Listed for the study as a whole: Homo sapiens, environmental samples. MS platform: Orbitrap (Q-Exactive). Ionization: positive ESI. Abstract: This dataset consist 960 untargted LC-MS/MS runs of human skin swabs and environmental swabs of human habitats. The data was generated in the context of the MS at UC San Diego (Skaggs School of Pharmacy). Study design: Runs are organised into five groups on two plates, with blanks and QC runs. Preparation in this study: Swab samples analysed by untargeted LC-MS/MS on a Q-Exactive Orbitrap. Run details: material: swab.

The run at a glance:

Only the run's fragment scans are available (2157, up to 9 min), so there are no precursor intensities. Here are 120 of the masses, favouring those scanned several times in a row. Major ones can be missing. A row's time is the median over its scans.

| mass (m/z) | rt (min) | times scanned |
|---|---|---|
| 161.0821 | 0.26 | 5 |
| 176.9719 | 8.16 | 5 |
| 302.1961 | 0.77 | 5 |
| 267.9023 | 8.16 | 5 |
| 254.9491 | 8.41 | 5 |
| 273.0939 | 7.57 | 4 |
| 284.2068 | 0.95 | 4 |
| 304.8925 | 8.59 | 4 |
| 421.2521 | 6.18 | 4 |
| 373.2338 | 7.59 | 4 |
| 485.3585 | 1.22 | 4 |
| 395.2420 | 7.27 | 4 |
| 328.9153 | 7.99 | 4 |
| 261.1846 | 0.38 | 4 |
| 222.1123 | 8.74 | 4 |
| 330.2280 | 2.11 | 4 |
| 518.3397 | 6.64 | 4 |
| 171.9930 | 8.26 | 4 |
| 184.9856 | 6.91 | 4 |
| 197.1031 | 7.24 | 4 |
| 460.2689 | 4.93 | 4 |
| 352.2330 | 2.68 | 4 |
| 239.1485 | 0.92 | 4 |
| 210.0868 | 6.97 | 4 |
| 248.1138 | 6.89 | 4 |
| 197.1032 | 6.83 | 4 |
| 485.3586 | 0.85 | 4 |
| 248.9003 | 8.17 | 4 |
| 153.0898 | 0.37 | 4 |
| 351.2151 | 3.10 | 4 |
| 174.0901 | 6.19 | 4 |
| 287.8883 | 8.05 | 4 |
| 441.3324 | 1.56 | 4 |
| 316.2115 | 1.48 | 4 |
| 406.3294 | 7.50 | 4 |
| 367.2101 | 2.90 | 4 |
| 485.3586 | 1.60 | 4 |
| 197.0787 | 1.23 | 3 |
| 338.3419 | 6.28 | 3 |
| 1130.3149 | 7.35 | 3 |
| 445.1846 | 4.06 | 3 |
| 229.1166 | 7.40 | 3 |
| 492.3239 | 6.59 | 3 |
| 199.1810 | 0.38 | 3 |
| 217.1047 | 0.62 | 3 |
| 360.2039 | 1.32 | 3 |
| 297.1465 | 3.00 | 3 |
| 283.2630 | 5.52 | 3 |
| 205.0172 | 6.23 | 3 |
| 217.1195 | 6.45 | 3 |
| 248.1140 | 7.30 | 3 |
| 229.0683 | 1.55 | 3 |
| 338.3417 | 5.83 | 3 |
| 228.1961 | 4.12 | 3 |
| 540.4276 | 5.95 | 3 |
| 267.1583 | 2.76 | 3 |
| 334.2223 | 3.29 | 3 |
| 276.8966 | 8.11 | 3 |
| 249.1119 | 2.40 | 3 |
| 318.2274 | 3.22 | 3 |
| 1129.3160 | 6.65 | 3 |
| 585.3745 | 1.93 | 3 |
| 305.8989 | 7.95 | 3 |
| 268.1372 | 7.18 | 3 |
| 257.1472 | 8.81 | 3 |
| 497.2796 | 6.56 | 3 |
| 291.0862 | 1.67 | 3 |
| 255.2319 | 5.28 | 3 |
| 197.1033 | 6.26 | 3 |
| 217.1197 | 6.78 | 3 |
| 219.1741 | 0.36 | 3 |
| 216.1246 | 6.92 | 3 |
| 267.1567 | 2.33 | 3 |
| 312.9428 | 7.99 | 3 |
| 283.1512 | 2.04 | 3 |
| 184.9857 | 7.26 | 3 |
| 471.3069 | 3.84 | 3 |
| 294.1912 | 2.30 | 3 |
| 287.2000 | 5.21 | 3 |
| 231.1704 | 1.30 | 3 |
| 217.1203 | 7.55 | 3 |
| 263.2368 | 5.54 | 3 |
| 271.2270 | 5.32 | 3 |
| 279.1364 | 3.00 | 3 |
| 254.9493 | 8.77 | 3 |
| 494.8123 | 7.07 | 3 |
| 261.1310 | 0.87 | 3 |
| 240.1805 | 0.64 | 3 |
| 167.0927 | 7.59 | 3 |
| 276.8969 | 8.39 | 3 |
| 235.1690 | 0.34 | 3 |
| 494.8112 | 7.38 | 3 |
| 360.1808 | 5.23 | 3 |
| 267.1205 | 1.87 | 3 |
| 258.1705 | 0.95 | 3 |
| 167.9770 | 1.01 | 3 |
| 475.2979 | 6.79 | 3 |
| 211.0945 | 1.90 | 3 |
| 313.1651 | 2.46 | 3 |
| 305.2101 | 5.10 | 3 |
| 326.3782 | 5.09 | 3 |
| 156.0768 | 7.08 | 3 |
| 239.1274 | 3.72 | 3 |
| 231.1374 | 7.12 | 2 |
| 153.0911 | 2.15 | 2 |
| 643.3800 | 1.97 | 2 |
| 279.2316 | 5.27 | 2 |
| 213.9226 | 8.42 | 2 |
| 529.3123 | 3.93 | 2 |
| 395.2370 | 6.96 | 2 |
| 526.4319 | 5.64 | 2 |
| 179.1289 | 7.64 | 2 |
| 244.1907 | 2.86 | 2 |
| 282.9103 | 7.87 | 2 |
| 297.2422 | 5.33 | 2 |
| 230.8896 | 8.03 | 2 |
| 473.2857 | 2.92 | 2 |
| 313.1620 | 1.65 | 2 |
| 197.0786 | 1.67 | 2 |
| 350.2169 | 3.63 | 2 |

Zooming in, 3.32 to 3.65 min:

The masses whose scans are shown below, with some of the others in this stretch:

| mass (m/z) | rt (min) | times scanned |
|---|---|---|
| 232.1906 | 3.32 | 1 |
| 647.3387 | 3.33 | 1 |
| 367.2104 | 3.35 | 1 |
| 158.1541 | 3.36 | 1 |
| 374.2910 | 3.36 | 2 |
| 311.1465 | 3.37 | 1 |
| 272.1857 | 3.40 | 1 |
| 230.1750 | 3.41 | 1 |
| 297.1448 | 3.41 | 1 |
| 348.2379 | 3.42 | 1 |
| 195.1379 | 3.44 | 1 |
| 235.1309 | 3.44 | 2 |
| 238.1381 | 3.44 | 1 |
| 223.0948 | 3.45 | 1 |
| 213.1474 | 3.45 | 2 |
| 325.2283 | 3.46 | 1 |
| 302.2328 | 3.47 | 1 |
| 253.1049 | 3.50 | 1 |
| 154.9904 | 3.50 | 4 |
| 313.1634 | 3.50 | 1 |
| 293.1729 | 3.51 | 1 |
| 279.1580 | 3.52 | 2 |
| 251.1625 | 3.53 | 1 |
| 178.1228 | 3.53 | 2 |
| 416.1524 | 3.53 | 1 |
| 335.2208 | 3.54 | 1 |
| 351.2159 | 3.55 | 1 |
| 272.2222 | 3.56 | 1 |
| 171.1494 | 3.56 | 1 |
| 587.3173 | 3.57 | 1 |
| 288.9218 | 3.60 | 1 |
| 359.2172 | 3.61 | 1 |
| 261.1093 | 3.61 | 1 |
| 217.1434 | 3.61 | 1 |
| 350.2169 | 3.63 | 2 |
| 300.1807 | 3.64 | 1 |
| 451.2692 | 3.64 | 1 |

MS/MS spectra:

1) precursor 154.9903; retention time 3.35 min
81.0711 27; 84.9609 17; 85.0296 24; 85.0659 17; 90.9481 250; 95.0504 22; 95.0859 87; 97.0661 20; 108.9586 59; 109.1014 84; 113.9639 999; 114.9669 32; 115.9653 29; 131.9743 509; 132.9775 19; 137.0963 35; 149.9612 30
Reads as iron adduct ion (FeC4H7N2O+). Confidence 0.92.

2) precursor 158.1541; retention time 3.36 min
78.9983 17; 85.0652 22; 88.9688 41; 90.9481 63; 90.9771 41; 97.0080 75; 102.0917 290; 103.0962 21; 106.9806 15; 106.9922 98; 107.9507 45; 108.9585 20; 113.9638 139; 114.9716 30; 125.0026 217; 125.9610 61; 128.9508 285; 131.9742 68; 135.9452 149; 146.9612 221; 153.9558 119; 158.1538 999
Best ion formula, uncertain: C9H20NO+.

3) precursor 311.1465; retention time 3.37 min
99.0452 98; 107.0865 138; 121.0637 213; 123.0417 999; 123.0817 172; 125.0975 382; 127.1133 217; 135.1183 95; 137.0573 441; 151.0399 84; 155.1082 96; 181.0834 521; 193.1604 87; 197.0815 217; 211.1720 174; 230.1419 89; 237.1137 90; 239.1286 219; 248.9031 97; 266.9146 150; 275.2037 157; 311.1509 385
Best ion formula, uncertain: C14H24NaO6+. The call may need more than this one scan. Confidence 0.70.
Peak assignments: 99.0452: C5H7O2+; 107.0865: C8H11+; 123.0417: C5H8NaO2+; 123.0817: C8H11O+; 137.0573: C6H10NaO2+; 151.0399: C8H7O3+; 181.0834: C8H14NaO3+; 197.0815: C10H13O4+; 239.1286: C13H19O4+; 311.1509: precursor

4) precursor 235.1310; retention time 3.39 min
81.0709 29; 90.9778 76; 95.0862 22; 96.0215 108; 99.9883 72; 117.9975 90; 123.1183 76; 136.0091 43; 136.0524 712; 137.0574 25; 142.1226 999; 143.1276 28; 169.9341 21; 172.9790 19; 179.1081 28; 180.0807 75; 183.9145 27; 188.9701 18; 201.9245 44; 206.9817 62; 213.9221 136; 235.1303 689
Composition C12H20NaO3+; not identified further. This ion alone may not settle the call. Much of the strong signal is not assigned to this ion.

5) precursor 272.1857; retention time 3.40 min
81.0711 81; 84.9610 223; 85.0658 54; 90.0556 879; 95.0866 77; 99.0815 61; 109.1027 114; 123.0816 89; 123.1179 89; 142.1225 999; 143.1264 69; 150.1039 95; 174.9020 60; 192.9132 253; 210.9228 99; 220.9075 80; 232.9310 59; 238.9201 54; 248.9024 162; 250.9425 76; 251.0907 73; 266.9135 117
Likely formula C14H25NO4 ([M+H]+, ion C14H26NO4+). Confidence 0.74.
Peak assignments: 85.0658: C5H9O+; 90.0556: C3H8NO2+; 95.0866: C7H11+; 99.0815: C6H11O+; 123.0816: C8H11O+; 123.1179: C9H15+; 142.1225: C8H16NO+

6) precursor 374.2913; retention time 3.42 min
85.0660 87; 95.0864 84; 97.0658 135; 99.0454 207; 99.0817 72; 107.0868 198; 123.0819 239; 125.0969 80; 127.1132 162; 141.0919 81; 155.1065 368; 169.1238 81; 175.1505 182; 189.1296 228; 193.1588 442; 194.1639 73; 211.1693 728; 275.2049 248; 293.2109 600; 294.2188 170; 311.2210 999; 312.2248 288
Best ion formula, uncertain: C20H40NO5+. This scan alone may not settle the call. Confidence 0.83.
Peak assignments: 95.0864: C7H11+; 97.0658: C6H9O+; 99.0817: C6H11O+; 107.0868: C8H11+; 125.0969: C8H13O+; 141.0919: C8H13O2+; 155.1065: C9H15O2+; 193.1588: C13H21O+; 211.1693: C13H23O2+; 293.2109: C18H29O3+; 294.2188: C18H30O3+•

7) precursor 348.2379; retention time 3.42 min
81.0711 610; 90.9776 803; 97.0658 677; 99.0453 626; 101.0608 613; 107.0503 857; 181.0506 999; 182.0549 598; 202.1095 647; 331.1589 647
Best ion formula, uncertain: C17H34NO6+. Confidence 0.68.
Peak assignments: 81.0711: C6H9+; 97.0658: C6H9O+; 101.0608: C5H9O2+; 107.0503: C7H7O+; 181.0506: C9H9O4+

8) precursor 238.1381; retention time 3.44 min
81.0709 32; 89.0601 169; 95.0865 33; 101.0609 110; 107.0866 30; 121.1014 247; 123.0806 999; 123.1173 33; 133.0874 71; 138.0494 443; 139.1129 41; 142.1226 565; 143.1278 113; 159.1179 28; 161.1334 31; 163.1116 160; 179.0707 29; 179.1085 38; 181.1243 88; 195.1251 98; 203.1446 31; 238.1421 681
Fragments with one fitting formula: 163.1116 C11H15O+, 121.1014 C9H13+. Formula: undetermined. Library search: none.

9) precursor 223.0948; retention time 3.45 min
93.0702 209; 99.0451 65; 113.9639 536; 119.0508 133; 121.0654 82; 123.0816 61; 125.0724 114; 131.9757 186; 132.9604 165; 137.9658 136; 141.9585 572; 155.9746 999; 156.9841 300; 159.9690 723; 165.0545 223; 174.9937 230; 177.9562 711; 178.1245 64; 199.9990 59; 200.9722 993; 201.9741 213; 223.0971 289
Likely formula C10H16O4 ([M+Na]+, ion C10H16NaO4+). Much of the strong signal is not assigned to this ion.

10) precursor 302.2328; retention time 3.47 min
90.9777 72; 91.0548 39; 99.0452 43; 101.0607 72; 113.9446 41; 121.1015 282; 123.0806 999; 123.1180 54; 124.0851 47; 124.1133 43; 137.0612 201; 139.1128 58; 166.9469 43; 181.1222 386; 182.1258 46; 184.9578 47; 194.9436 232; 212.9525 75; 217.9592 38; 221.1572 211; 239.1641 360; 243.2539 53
Likely formula C16H28O4 ([M+NH4]+, ion C16H32NO4+). Confidence 0.72.
Peak assignments: 99.0452: C5H7O2+; 101.0607: C5H9O2+; 121.1015: C9H13+; 123.0806: C8H11O+; 123.1180: C9H15+; 139.1128: C9H15O+; 239.1641: C14H23O3+

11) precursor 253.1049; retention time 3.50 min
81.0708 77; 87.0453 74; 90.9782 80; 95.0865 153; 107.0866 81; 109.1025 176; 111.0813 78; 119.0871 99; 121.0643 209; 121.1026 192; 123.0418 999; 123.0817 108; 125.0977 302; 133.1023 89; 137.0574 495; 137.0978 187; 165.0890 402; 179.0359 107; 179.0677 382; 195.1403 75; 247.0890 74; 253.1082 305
Composition C11H18NaO5+; not identified further. This ion alone may not settle the call. Confidence 0.94.
Peak assignments: 81.0708: C6H9+; 87.0453: C4H7O2+; 95.0865: C7H11+; 107.0866: C8H11+; 111.0813: C7H11O+; 121.0643: C8H9O+; 123.0418: C5H8NaO2+; 123.0817: C8H11O+; 133.1023: C10H13+; 137.0574: C6H10NaO2+; 165.0890: C8H14NaO2+ (C3H4O3 lost); 179.0677: C8H12NaO3+ (C3H6O2 lost); 253.1082: precursor

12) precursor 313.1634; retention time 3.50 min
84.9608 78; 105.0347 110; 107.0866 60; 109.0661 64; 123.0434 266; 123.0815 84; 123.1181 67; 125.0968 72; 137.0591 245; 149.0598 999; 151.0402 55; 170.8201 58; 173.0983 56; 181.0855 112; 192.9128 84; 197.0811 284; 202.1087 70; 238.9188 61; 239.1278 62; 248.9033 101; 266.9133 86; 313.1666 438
Fragments with one fitting formula: 125.0968 C8H13O+. Formula: undetermined. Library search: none.

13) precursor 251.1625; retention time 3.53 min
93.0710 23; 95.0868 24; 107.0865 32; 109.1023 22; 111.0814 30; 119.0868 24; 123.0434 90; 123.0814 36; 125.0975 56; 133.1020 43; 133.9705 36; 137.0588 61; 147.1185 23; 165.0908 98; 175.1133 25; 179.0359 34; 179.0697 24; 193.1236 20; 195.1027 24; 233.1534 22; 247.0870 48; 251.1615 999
Neutral losses: H2O to 233.1534. Formula: undetermined. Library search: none.

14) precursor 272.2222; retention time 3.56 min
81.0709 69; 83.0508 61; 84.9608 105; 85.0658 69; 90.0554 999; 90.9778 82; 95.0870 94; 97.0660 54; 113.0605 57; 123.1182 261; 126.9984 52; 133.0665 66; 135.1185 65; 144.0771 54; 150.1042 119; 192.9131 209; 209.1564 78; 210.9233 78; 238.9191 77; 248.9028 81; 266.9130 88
[M+H]+ of C15H29NO3; a weak lead is 2-(dodecanoylamino)propanoic acid, CCCCCCCCCCCC(=O)NC(C)C(=O)O or something close to it. Confidence 0.60. Likely class: Carboxylic acids and derivatives.
Peak assignments: 81.0709: C6H9+; 85.0658: C5H9O+; 90.0554: C3H8NO2+; 97.0660: C6H9O+; 113.0605: C6H9O2+

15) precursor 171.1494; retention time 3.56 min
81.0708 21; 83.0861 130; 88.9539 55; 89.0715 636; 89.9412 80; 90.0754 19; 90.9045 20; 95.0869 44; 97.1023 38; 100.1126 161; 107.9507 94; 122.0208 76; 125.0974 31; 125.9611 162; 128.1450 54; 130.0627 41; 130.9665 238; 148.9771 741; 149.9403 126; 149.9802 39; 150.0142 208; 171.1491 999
Best ion formula, uncertain: C9H19N2O+.

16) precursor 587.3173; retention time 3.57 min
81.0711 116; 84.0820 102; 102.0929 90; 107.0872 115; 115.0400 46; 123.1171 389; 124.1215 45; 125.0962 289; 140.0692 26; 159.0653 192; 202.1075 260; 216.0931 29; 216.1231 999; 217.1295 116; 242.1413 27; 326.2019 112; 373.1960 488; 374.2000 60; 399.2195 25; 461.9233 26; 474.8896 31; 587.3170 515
Fragments with one fitting formula: 159.0653 C7H11O4+, 125.0962 C8H13O+, 123.1171 C9H15+. Formula: undetermined. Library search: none.

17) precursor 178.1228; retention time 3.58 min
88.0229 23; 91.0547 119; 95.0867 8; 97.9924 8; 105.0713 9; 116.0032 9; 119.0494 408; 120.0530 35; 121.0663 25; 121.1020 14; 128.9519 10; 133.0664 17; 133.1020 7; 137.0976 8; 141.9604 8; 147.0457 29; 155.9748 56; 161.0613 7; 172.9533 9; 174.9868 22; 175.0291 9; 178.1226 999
Composition C11H16NO+; not identified further. Confidence 1.00.
Peak assignments: 91.0547: C7H7+ (C4H9NO lost); 119.0494: C8H7O+ (C3H9N lost); 178.1226: precursor

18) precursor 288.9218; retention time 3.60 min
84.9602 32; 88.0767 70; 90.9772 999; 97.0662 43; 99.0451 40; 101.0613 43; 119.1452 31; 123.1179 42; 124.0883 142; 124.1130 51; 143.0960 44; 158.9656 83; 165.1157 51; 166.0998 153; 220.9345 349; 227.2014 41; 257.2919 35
Reads as inorganic or metal-containing ion. Confidence 0.80.

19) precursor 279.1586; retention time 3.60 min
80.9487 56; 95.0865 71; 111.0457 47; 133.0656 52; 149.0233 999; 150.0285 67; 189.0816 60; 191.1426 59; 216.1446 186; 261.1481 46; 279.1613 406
Likely formula C16H22O4 ([M+H]+, ion C16H23O4+). Confidence 0.96. Likely class: Benzene and substituted derivatives.
Peak assignments: 95.0865: C7H11+; 133.0656: C9H9O+; 149.0233: C8H5O3+; 191.1426: C13H19O+ (C3H4O3 lost); 279.1613: precursor
Possible structures for C16H22O4 [M+H]+ (probability): Dibutyl phthalate, CCCCOC(=O)c1ccccc1C(=O)OCCCC (0.18); Diisobutyl phthalate, CC(C)COC(=O)c1ccccc1C(=O)OCC(C)C (0.04); none of these (0.78)

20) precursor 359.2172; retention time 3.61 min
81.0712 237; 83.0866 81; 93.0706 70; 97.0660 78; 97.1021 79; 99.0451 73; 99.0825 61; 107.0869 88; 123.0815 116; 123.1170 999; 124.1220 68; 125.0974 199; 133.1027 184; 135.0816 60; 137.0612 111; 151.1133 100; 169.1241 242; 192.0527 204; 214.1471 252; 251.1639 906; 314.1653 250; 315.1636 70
Likely formula C17H27NO6 ([M+NH4]+, ion C17H31N2O6+). This scan alone may not settle the call. Confidence 0.81.
Peak assignments: 83.0866: C6H11+; 93.0706: C7H9+; 97.0660: C6H9O+; 97.1021: C7H13+; 99.0451: C5H7O2+; 123.0815: C8H11O+; 123.1170: C9H15+; 125.0974: C8H13O+; 135.0816: C9H11O+; 192.0527: C9H8N2O3+•; 214.1471: C14H18N2+•; 251.1639: C15H23O3+

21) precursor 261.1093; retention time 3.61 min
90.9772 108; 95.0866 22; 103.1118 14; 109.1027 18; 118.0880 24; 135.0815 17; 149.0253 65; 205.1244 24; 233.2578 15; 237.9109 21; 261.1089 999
Best ion formula, uncertain: C13H18NaO4+. This scan alone may not settle the call.

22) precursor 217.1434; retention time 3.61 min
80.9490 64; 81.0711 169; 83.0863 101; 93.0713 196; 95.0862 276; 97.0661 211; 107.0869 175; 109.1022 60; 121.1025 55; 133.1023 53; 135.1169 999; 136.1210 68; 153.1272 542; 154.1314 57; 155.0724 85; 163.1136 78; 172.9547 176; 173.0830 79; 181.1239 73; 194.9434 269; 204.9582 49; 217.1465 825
Neutral losses: CH2O2 + H2O to 153.1272. Fragments with one fitting formula: 95.0862 C7H11+. Formula: undetermined. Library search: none.

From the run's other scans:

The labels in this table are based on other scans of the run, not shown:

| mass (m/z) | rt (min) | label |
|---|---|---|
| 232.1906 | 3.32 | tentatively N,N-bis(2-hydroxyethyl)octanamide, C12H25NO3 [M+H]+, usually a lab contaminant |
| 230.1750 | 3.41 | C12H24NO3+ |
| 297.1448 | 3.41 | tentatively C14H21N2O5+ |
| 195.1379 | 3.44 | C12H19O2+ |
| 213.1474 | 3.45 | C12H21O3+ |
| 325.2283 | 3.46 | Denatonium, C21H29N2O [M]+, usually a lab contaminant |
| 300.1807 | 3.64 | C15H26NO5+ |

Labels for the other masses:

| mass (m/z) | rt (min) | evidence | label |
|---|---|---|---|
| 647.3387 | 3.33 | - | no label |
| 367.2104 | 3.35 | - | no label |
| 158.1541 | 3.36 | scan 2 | tentatively C9H20NO+ |
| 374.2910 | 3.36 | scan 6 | tentatively C20H40NO5+ |
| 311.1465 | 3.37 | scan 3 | tentatively C14H24NaO6+ |
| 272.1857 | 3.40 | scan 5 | probably C14H25NO4 [M+H]+ |
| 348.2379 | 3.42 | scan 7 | tentatively C17H34NO6+ |
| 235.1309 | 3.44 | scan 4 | probably C12H20NaO3+ (the spectrum may be mixed) |
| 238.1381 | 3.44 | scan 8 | no label |
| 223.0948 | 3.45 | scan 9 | probably C10H16O4 [M+Na]+ (the spectrum may be mixed) |
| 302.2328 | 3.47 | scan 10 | probably C16H28O4 [M+NH4]+ |
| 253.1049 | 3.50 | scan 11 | probably C11H18NaO5+ |
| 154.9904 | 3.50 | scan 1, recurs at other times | probably an iron adduct ion (perhaps background, or a peak's tail) |
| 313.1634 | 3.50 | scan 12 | no label |
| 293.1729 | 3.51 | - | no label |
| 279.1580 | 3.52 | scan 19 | probably C16H22O4 [M+H]+ |
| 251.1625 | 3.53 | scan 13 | no label |
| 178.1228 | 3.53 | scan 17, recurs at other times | C11H16NO+ (perhaps background, or a peak's tail) |
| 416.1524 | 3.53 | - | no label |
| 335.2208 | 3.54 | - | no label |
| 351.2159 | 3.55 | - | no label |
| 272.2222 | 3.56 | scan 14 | tentatively 2-(dodecanoylamino)propanoic acid or an isomer, C15H29NO3 [M+H]+ |
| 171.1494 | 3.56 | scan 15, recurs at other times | tentatively C9H19N2O+ (perhaps background, or a peak's tail) |
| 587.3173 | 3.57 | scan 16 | no label |
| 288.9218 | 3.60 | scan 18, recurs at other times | probably an inorganic or metal-containing ion (perhaps background, or a peak's tail) |
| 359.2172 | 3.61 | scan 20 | probably C17H27NO6 [M+NH4]+ |
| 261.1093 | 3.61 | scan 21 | tentatively C13H18NaO4+ |
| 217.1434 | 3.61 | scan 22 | no label |
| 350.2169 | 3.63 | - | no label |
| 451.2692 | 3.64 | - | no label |